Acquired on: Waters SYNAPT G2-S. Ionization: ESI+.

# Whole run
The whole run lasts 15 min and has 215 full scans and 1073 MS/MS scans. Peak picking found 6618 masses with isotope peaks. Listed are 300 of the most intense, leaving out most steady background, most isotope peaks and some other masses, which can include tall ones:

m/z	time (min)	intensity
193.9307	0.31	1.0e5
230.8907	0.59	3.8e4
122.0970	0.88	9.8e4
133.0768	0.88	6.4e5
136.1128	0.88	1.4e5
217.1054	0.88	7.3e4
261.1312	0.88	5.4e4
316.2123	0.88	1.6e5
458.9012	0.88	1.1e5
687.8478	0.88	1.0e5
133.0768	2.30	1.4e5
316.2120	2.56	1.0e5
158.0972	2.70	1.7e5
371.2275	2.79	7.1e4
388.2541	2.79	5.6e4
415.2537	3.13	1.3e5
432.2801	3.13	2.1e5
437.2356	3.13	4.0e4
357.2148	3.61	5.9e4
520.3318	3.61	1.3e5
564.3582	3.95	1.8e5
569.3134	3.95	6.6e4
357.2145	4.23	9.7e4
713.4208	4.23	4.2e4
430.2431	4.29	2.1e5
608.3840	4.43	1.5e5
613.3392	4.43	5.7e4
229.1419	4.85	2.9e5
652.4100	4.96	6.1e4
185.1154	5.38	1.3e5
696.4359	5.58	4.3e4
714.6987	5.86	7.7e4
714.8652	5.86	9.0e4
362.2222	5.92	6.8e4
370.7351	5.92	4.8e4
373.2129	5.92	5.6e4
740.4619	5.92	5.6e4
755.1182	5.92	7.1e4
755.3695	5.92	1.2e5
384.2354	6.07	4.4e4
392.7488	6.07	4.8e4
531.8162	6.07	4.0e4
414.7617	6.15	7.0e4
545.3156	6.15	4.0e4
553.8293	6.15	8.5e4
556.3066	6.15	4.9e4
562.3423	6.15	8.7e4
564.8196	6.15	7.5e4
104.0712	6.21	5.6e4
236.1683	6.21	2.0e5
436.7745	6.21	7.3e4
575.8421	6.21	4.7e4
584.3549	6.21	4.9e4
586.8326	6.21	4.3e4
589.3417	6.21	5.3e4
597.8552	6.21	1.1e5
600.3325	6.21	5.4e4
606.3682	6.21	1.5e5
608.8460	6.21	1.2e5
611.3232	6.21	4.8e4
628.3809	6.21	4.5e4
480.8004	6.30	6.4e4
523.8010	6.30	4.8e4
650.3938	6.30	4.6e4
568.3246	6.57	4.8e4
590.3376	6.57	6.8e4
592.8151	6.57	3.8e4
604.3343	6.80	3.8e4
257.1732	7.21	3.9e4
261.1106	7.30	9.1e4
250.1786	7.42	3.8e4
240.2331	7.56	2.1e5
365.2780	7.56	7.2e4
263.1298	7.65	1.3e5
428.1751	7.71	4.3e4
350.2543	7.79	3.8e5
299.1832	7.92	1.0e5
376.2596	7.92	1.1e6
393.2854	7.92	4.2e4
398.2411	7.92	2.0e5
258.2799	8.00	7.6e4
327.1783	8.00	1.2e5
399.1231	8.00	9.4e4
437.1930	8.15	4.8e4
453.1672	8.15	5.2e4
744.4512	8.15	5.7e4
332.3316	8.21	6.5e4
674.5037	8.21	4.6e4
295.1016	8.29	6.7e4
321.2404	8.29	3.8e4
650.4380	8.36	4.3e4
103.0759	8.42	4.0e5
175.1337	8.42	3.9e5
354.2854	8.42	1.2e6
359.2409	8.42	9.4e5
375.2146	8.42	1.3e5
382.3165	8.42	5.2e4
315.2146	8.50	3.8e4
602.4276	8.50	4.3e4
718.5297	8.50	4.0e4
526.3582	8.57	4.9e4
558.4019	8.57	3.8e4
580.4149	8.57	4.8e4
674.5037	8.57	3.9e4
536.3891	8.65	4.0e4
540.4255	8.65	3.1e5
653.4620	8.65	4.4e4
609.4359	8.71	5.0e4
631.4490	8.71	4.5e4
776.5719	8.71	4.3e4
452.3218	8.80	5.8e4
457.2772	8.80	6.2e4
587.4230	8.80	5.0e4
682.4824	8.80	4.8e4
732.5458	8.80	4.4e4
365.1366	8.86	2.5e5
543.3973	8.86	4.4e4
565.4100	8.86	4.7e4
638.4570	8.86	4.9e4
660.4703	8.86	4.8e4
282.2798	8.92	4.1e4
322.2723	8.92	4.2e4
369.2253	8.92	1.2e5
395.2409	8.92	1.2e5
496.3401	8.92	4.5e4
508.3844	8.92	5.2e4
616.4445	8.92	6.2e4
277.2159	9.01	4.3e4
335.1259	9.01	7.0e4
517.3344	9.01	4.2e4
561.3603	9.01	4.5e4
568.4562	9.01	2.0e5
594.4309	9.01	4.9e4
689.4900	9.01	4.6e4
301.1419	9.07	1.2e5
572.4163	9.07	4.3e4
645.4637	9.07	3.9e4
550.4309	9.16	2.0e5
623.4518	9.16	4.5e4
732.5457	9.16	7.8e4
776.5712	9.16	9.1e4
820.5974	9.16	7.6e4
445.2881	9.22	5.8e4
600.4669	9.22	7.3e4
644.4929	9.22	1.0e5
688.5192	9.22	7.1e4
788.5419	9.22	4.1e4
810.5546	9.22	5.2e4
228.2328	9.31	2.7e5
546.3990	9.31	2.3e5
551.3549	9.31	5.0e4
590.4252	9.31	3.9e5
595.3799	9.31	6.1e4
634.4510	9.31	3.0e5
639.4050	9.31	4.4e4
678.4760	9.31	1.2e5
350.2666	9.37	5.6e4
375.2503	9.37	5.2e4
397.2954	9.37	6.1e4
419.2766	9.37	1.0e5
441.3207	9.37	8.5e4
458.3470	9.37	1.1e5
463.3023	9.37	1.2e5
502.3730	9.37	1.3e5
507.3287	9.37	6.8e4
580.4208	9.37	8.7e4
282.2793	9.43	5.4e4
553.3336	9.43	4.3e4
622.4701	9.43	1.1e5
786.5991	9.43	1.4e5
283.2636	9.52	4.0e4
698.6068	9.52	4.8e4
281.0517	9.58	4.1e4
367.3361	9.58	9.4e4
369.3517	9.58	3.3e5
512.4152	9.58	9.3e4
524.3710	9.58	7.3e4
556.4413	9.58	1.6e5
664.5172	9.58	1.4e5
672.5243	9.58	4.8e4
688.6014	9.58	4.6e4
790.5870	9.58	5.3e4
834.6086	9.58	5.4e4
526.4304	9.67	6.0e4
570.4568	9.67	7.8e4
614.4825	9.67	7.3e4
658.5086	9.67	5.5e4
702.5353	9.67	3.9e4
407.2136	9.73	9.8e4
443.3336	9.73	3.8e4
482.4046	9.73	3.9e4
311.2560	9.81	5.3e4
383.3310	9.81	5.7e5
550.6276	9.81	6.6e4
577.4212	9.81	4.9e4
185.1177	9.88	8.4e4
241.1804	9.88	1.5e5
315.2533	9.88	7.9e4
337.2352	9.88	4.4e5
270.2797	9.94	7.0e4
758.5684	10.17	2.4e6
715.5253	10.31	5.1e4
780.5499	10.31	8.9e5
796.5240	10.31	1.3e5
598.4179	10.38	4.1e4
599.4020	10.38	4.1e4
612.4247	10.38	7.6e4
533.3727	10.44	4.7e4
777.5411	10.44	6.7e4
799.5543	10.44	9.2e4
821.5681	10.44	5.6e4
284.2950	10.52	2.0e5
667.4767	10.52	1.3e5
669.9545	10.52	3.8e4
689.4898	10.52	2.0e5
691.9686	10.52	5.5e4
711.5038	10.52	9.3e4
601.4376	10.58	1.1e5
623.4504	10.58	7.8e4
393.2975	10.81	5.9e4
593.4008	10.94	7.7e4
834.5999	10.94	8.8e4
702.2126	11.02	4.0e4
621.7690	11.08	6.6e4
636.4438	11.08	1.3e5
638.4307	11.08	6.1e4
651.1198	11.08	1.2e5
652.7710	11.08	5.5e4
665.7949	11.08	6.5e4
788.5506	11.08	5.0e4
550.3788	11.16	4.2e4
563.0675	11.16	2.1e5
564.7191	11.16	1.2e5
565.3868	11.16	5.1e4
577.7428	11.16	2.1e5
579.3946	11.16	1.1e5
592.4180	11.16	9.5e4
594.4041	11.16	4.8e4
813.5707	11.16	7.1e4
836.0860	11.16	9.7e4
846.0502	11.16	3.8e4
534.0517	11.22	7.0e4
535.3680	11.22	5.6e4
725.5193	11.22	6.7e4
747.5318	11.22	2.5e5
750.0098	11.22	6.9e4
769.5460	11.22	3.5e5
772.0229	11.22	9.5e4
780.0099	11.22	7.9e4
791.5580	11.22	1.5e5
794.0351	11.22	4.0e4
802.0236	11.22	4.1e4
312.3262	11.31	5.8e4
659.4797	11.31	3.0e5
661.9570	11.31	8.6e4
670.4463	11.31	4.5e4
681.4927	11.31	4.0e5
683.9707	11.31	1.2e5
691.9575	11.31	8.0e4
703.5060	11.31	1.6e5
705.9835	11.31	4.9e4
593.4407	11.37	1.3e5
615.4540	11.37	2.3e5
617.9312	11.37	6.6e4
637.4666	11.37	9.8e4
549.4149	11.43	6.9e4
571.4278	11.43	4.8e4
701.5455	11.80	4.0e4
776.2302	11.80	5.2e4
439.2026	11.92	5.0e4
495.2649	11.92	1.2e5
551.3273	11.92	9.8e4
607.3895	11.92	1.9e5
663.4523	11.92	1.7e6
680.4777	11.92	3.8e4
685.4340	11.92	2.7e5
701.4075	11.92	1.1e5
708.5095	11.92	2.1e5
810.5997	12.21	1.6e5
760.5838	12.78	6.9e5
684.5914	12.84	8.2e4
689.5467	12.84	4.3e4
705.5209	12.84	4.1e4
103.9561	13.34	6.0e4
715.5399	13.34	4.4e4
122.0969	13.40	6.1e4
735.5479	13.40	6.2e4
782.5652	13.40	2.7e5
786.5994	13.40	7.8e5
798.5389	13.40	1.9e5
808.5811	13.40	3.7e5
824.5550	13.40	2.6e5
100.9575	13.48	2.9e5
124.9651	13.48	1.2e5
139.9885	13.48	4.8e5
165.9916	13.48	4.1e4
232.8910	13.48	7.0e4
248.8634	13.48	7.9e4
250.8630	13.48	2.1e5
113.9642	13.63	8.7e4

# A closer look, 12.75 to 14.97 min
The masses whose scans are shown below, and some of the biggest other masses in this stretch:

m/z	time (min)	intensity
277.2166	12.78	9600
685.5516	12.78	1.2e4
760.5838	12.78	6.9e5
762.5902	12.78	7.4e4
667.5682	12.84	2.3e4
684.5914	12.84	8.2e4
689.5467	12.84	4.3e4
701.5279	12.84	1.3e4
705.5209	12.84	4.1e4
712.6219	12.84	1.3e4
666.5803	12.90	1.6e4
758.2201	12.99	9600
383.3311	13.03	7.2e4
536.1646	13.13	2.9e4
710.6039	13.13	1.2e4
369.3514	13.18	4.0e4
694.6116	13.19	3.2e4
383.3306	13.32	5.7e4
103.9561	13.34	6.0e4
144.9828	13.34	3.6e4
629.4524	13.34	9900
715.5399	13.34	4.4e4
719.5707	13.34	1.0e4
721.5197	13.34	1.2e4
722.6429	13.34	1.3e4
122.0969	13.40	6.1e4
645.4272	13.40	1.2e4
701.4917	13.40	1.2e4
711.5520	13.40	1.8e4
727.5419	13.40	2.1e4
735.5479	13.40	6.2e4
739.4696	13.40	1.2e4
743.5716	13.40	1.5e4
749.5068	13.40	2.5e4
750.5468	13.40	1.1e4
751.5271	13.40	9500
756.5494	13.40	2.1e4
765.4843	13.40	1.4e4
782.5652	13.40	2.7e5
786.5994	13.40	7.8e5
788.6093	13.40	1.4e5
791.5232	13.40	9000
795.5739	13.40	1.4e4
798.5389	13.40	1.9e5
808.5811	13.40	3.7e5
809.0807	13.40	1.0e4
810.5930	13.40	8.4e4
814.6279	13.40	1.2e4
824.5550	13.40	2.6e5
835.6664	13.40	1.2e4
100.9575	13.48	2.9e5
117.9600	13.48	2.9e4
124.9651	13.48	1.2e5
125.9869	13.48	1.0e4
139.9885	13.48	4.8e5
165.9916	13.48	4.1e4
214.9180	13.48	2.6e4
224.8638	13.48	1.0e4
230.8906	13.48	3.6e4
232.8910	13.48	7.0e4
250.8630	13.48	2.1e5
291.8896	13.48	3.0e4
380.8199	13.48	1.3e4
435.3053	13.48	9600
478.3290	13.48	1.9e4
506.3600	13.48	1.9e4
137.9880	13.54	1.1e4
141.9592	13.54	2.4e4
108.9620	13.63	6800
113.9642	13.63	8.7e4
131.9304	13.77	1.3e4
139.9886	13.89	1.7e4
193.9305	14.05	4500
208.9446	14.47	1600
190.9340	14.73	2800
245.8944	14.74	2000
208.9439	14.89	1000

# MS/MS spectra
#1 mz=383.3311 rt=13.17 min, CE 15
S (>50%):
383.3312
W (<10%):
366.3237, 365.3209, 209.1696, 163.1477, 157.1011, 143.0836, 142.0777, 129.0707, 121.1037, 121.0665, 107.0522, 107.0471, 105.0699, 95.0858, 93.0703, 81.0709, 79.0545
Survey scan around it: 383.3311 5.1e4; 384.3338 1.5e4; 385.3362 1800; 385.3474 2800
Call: Tentative composition C27H43O+. Confidence 0.83.

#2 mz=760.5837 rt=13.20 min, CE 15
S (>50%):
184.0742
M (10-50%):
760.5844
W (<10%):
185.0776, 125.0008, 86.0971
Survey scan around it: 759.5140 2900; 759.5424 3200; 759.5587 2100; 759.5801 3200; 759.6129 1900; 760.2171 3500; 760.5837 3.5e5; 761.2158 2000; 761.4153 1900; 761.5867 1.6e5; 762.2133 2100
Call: C42H83NO8P+; most likely C42H82NO8P as [M+H]+. No structure assigned. Confidence 0.94.

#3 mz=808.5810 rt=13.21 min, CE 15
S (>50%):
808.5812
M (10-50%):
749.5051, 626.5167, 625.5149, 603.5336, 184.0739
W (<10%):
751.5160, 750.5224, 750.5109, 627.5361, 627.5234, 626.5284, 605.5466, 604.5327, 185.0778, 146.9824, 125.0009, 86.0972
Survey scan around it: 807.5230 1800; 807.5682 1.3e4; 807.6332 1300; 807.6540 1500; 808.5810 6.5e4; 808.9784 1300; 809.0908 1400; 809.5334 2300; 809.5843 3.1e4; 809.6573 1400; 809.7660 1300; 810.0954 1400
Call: Likely the lipid PC 38:5 (C46H82NO8P, [M+H]+). This scan alone may not settle the call. Confidence 0.71.

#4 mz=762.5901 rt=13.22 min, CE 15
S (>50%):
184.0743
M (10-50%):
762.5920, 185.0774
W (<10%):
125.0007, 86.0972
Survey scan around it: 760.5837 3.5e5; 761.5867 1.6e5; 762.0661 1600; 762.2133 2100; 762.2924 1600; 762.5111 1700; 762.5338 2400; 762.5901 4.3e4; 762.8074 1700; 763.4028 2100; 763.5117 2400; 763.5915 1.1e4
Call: Likely the lipid PC 34:1 (C42H82NO8P, [M+H]+). The selected precursor is its M+2 isotope peak. Confidence 0.87. The spectrum may be mixed.

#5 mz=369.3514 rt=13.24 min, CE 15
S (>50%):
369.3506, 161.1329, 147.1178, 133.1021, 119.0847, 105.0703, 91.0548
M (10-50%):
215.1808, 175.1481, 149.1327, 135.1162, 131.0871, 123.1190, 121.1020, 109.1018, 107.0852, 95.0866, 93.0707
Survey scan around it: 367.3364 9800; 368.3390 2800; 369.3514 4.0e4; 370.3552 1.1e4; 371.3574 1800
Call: Ion formula C27H45+; adduct and structure open. Confidence 1.00.

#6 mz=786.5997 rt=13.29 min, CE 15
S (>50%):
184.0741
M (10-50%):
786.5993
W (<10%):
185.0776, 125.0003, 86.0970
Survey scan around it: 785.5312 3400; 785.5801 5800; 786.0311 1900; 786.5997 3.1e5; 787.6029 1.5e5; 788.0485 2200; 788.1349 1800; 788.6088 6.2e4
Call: Ion formula C44H85NO8P+; adduct and structure open. Confidence 1.00.

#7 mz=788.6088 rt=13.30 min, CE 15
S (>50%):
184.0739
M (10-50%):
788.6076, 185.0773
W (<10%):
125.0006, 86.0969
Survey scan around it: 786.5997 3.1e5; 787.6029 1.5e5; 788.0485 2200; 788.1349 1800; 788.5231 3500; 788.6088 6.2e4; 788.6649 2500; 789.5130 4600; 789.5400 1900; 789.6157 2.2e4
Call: C44H87NO8P+; most likely C44H86NO8P as [M+H]+. No structure assigned. This scan alone may not settle the call. Confidence 0.80.

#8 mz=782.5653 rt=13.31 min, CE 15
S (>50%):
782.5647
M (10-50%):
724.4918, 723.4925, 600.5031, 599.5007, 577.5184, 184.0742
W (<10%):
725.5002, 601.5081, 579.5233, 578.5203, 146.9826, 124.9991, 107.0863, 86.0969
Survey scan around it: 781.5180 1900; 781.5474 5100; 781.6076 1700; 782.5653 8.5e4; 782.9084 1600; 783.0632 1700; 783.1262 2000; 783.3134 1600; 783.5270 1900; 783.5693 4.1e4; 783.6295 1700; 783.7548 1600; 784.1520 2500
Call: Ion formula C42H82NNaO8P+; adduct and structure open. Confidence 0.97.

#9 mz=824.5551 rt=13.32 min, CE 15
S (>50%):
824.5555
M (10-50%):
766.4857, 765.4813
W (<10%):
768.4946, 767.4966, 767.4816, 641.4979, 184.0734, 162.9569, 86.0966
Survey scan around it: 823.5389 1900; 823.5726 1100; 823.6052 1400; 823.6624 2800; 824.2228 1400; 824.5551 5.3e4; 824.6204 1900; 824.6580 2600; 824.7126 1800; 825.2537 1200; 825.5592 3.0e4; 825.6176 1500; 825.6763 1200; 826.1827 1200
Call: Comes out with scan 6, and together they fit one molecule, C44H84NO8P, as [M+H]+ there and [M+K]+ here. Tentatively the lipid PC 36:2 (C44H84NO8P, [M+K]+). Another ion of the same compound would help confirm this. Confidence 0.65.

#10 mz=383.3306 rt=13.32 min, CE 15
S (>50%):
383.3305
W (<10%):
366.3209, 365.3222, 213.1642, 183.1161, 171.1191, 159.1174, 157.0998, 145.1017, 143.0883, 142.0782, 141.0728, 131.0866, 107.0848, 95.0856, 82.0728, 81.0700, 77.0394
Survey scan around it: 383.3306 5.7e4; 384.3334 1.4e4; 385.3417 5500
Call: Ion formula C27H43O+; adduct and structure open. Confidence 0.94.
Ranked candidates: CC(C)CCCC(C)C1CCC2C3=CC=C4CC(O)C=CC4(C)C3CCC21C as [M+H]+ (14%) | 4beta,7alpha-dihydroxycholesterol, CC(C)CCCC(C)C1CCC2C3C(O)C=C4C(O)C(O)CCC4(C)C3CCC12C as [M+H-2H2O]+ (6%) | cholest-5-ene-3beta,7alpha,26-triol, CC(CO)CCCC(C)C1CCC2C3C(O)C=C4CC(O)CCC4(C)C3CCC12C as [M+H-2H2O]+ (6%) | 7alpha,25-dihydroxycholesterol, CC(CCCC(C)(C)O)C1CCC2C3C(O)C=C4CC(O)CCC4(C)C3CCC12C as [M+H-2H2O]+ (5%) | none of these (69%)

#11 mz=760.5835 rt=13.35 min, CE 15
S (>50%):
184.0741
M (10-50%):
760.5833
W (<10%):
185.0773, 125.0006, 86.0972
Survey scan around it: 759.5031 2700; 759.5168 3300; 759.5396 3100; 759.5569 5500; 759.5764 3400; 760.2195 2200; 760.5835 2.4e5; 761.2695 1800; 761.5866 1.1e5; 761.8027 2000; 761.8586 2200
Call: C42H83NO8P+; most likely C42H82NO8P as [M+H]+. No structure assigned. Confidence 0.94.

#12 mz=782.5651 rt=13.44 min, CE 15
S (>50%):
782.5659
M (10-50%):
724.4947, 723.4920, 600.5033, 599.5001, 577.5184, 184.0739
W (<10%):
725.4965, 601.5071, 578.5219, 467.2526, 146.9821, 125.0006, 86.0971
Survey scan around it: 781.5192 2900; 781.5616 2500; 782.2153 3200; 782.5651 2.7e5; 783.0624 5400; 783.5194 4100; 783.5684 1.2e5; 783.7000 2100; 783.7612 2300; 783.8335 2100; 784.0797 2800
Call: Ion formula C42H82NNaO8P+; adduct and structure open. Confidence 0.97. Likely class: Glycerophospholipids.

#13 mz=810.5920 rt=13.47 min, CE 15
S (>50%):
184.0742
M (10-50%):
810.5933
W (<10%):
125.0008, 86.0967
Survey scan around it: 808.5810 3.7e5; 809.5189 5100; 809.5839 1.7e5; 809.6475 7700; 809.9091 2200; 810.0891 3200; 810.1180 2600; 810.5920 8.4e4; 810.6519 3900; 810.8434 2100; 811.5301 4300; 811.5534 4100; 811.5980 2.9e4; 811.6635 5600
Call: Comes out with scan 7, and the two masses fit one molecule, C44H86NO8P, as [M+H]+ there and [M+Na]+ here. Without that clue: C46H85NO8P+; most likely C46H84NO8P as [M+H]+. No structure assigned. Confidence 0.94. Likely class: Glycerophospholipids.

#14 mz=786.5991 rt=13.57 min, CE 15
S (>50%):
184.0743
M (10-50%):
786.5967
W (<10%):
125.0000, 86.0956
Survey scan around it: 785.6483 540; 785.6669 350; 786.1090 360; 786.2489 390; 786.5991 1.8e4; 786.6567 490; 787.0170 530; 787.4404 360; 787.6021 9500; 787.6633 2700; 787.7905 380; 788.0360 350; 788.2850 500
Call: This mass peaks at the same time as that of scan 9, and together they fit one molecule, C44H84NO8P, as [M+K]+ there and [M+H]+ here. phosphatidylcholine; PC 36:2; C44H84NO8P; [M+H]+.

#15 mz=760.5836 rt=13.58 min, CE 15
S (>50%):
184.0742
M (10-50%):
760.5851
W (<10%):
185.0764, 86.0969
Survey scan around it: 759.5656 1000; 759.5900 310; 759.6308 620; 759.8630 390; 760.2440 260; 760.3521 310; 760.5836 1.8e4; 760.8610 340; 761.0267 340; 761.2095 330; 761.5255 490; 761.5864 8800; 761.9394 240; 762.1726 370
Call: Lipid: PC 34:1 (C42H82NO8P, [M+H]+).

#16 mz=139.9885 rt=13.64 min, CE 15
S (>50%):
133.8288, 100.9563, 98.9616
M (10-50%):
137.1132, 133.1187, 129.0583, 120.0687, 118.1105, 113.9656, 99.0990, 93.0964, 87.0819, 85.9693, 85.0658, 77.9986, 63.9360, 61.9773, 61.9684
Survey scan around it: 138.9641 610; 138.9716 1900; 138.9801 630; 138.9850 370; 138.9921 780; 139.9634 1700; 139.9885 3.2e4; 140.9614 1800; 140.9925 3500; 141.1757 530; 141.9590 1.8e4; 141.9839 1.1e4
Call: Likely inorganic or metal-containing ion. This scan alone may not settle the call. Confidence 0.75.

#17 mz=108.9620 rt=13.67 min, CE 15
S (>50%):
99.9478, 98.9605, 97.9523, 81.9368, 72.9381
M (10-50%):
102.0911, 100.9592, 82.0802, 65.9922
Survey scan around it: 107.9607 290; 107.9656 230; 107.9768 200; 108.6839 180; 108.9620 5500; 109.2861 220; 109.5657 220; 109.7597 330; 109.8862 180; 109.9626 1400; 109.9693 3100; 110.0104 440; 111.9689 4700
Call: Likely inorganic or metal-containing ion. This scan alone may not settle the call. Confidence 0.78.

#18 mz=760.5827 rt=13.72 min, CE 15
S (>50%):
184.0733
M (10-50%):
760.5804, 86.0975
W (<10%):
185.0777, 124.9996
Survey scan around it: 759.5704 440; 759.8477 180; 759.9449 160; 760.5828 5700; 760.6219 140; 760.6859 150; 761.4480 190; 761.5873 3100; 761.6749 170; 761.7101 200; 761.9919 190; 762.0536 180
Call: [M+H]+ of PC 34:1, C42H82NO8P (rule-based lipid annotation).

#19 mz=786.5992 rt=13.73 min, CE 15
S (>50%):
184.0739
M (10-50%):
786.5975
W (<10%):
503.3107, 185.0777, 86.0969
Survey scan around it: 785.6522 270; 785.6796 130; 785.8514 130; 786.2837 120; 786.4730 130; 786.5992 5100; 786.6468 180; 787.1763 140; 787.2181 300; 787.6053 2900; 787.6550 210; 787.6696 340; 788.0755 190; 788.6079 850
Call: This mass peaks at the same time as that of scan 9, and together they fit one molecule, C44H84NO8P, as [M+K]+ there and [M+H]+ here. Level 3: PC 36:2 | C44H84NO8P | [M+H]+. Only the total of carbons and double bonds is known.

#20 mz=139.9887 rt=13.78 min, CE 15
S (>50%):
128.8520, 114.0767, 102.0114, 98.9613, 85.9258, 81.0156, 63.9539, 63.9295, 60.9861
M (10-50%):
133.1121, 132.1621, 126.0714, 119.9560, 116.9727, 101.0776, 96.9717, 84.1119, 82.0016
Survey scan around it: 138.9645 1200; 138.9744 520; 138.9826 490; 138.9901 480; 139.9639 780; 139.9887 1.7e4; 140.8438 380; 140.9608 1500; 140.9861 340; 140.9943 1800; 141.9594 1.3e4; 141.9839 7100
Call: No annotation.

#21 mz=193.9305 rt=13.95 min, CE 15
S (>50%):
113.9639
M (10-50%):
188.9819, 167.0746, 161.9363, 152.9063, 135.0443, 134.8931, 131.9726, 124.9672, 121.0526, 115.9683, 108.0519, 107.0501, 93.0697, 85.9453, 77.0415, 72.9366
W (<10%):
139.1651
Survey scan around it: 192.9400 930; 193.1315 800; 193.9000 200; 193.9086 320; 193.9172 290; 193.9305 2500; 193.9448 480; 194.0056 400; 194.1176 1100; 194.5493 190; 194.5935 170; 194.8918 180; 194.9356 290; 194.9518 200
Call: Mass differences fit HPO3 to 113.9639. The spectrum may be mixed.

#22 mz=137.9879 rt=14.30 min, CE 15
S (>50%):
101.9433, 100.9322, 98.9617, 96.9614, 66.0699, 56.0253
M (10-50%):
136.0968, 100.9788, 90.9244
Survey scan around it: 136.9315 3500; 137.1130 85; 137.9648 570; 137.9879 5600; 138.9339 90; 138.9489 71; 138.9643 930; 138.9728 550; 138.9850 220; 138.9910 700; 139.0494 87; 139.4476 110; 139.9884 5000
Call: Likely inorganic or metal-containing ion. This scan alone may not settle the call. Confidence 0.78.

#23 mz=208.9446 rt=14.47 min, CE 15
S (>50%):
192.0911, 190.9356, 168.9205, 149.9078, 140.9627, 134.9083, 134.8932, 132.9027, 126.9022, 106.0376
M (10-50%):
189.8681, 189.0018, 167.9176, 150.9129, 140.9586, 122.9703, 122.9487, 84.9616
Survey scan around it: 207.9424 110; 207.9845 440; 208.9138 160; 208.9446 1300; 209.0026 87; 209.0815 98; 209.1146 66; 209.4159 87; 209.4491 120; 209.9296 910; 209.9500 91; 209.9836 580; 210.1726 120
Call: Likely inorganic or metal-containing ion. This scan alone may not settle the call. Confidence 0.78. The spectrum may be mixed.

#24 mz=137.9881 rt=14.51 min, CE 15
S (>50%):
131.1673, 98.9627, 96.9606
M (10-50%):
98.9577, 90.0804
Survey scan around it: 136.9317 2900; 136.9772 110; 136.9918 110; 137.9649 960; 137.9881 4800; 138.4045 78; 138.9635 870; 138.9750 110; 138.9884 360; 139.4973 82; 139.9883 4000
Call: Likely inorganic or metal-containing ion. This scan alone may not settle the call. Confidence 0.78.

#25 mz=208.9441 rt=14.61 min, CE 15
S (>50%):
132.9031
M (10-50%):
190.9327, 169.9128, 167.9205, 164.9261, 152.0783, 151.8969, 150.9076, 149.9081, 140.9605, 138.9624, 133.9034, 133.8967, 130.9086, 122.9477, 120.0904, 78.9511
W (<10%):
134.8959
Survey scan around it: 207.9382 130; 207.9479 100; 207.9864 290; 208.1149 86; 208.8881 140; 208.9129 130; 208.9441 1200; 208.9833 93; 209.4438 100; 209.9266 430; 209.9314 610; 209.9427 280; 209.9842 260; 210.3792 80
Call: Likely inorganic or metal-containing ion. This scan alone may not settle the call. Confidence 0.78. The spectrum may be mixed.

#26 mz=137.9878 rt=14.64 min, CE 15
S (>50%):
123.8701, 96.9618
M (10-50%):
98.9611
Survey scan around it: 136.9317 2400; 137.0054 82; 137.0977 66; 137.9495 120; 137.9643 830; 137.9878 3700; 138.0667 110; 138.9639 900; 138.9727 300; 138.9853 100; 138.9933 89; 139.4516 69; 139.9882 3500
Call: Likely inorganic or metal-containing ion. This scan alone may not settle the call. Confidence 0.78.

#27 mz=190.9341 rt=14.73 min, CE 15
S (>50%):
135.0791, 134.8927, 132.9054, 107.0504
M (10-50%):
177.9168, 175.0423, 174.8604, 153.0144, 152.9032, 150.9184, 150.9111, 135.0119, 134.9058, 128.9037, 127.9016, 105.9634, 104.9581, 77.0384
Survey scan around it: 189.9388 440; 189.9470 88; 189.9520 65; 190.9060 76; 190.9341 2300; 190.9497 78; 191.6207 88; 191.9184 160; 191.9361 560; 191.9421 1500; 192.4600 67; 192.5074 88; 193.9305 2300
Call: No annotation.

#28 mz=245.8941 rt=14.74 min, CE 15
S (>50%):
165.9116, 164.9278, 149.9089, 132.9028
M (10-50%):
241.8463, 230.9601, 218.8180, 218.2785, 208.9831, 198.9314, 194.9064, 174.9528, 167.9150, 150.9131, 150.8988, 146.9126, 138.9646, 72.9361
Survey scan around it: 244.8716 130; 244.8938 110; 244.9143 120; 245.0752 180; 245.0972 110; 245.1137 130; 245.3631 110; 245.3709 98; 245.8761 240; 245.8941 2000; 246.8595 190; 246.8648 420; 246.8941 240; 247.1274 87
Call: Likely inorganic or metal-containing ion. This scan alone may not settle the call. Confidence 0.78.

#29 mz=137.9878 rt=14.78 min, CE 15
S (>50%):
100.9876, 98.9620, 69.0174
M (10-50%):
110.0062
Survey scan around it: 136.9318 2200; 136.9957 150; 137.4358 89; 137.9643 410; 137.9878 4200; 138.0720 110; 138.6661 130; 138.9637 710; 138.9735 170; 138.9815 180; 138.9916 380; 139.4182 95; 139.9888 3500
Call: Likely inorganic or metal-containing ion. This scan alone may not settle the call. Confidence 0.78.

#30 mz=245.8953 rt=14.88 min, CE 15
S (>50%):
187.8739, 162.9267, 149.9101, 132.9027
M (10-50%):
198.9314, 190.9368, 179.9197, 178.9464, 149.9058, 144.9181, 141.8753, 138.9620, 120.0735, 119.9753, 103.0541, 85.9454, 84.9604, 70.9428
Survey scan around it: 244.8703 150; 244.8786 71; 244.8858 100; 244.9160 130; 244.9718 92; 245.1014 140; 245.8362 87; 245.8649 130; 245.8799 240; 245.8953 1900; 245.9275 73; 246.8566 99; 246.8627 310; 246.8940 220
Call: Likely inorganic or metal-containing ion. This scan alone may not settle the call. Confidence 0.78.

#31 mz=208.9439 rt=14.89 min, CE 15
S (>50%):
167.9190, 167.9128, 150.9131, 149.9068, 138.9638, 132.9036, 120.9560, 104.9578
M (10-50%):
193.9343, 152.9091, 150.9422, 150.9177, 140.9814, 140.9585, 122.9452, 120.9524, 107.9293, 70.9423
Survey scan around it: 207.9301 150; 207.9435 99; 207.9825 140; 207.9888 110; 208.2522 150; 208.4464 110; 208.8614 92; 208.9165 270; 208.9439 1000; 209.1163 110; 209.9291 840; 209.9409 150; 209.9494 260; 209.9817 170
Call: Likely inorganic or metal-containing ion. This scan alone may not settle the call. Confidence 0.78. The spectrum may be mixed.

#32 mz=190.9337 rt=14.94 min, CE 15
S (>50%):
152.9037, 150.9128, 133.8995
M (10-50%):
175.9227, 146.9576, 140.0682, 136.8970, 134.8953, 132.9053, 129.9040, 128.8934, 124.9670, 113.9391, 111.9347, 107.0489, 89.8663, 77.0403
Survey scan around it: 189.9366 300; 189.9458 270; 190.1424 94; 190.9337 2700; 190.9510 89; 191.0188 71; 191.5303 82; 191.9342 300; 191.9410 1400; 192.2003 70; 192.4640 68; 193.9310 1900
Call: Likely inorganic or metal-containing ion. This scan alone may not settle the call. Confidence 0.78.

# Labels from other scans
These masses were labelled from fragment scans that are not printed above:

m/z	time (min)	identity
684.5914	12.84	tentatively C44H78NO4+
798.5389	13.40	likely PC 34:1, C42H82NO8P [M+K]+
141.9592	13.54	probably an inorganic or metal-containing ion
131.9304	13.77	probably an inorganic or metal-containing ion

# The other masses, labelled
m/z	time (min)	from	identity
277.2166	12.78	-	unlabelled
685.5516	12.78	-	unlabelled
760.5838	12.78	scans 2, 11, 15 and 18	PC 34:1, C42H82NO8P [M+H]+
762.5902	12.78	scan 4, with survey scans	probably an isotope peak of 760.5838
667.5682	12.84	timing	probably [M+H]+ of the molecule that gives 684.5914 (tentatively C44H74O4)
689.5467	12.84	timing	probably [M+Na]+ of the molecule that gives 684.5914 (tentatively C44H74O4)
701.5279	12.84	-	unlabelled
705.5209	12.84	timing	probably [M+K]+ of the molecule that gives 684.5914 (tentatively C44H74O4)
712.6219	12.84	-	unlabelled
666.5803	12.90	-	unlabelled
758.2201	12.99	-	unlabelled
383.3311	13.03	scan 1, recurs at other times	tentatively C27H43O+ (perhaps background, or a peak's tail)
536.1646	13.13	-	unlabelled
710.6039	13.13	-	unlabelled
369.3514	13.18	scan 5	C27H45+
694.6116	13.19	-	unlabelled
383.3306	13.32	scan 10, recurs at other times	C27H43O+ (perhaps background, or a peak's tail)
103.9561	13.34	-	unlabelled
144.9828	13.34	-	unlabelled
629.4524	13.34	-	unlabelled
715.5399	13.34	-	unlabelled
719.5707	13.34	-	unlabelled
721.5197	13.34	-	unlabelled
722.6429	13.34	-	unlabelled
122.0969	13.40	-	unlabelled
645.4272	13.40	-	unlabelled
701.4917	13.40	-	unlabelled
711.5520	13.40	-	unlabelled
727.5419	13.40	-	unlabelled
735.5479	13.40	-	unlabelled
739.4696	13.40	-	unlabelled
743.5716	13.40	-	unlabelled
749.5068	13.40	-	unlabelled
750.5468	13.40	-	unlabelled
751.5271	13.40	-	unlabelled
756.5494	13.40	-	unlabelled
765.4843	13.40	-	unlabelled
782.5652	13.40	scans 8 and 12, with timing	probably [M+Na]+ of the molecule that gives 798.5389 (likely PC 34:1)
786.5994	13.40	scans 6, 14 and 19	PC 36:2, C44H84NO8P [M+H]+
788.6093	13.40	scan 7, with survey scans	probably an isotope peak of 786.5994, and not the ion that its scan alone suggests
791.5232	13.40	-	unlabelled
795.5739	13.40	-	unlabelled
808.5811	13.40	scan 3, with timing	likely PC 38:5, C46H82NO8P [M+H]+, though it may just be [M+Na]+ of the molecule that gives 786.5994 (PC 36:2)
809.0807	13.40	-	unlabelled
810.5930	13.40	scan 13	probably C46H84NO8P [M+H]+
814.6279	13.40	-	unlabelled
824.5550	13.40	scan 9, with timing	probably [M+K]+ of the molecule that gives 786.5994 (PC 36:2)
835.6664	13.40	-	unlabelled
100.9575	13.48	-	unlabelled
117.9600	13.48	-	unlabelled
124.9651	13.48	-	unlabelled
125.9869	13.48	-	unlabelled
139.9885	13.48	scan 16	probably an inorganic or metal-containing ion
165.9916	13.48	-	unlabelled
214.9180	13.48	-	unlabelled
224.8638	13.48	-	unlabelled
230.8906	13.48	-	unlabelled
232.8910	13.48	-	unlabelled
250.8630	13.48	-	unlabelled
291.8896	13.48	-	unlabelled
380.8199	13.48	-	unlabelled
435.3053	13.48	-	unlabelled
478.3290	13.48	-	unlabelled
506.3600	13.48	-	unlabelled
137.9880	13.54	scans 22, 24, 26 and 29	probably an inorganic or metal-containing ion
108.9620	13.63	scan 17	probably an inorganic or metal-containing ion
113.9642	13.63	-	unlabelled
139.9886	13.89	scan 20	unlabelled
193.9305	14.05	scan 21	unlabelled
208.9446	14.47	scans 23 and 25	probably an inorganic or metal-containing ion
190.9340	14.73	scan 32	probably an inorganic or metal-containing ion
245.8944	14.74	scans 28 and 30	probably an inorganic or metal-containing ion
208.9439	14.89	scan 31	probably an inorganic or metal-containing ion

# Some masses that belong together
- At 12.84 min, 4 masses probably come from one molecule, C44H74O4: 684.5914 [M+NH4]+, 667.5682 [M+H]+, 689.5467 [M+Na]+ and 705.5209 [M+K]+.
- At 13.40 min, 2 masses probably come from one molecule, PC 36:2 (C44H84NO8P): 786.5994 [M+H]+ and 824.5550 [M+K]+.
- At 13.40 min, 2 masses probably come from one molecule, likely PC 34:1 (C42H82NO8P): 798.5389 [M+K]+ and 782.5652 [M+Na]+.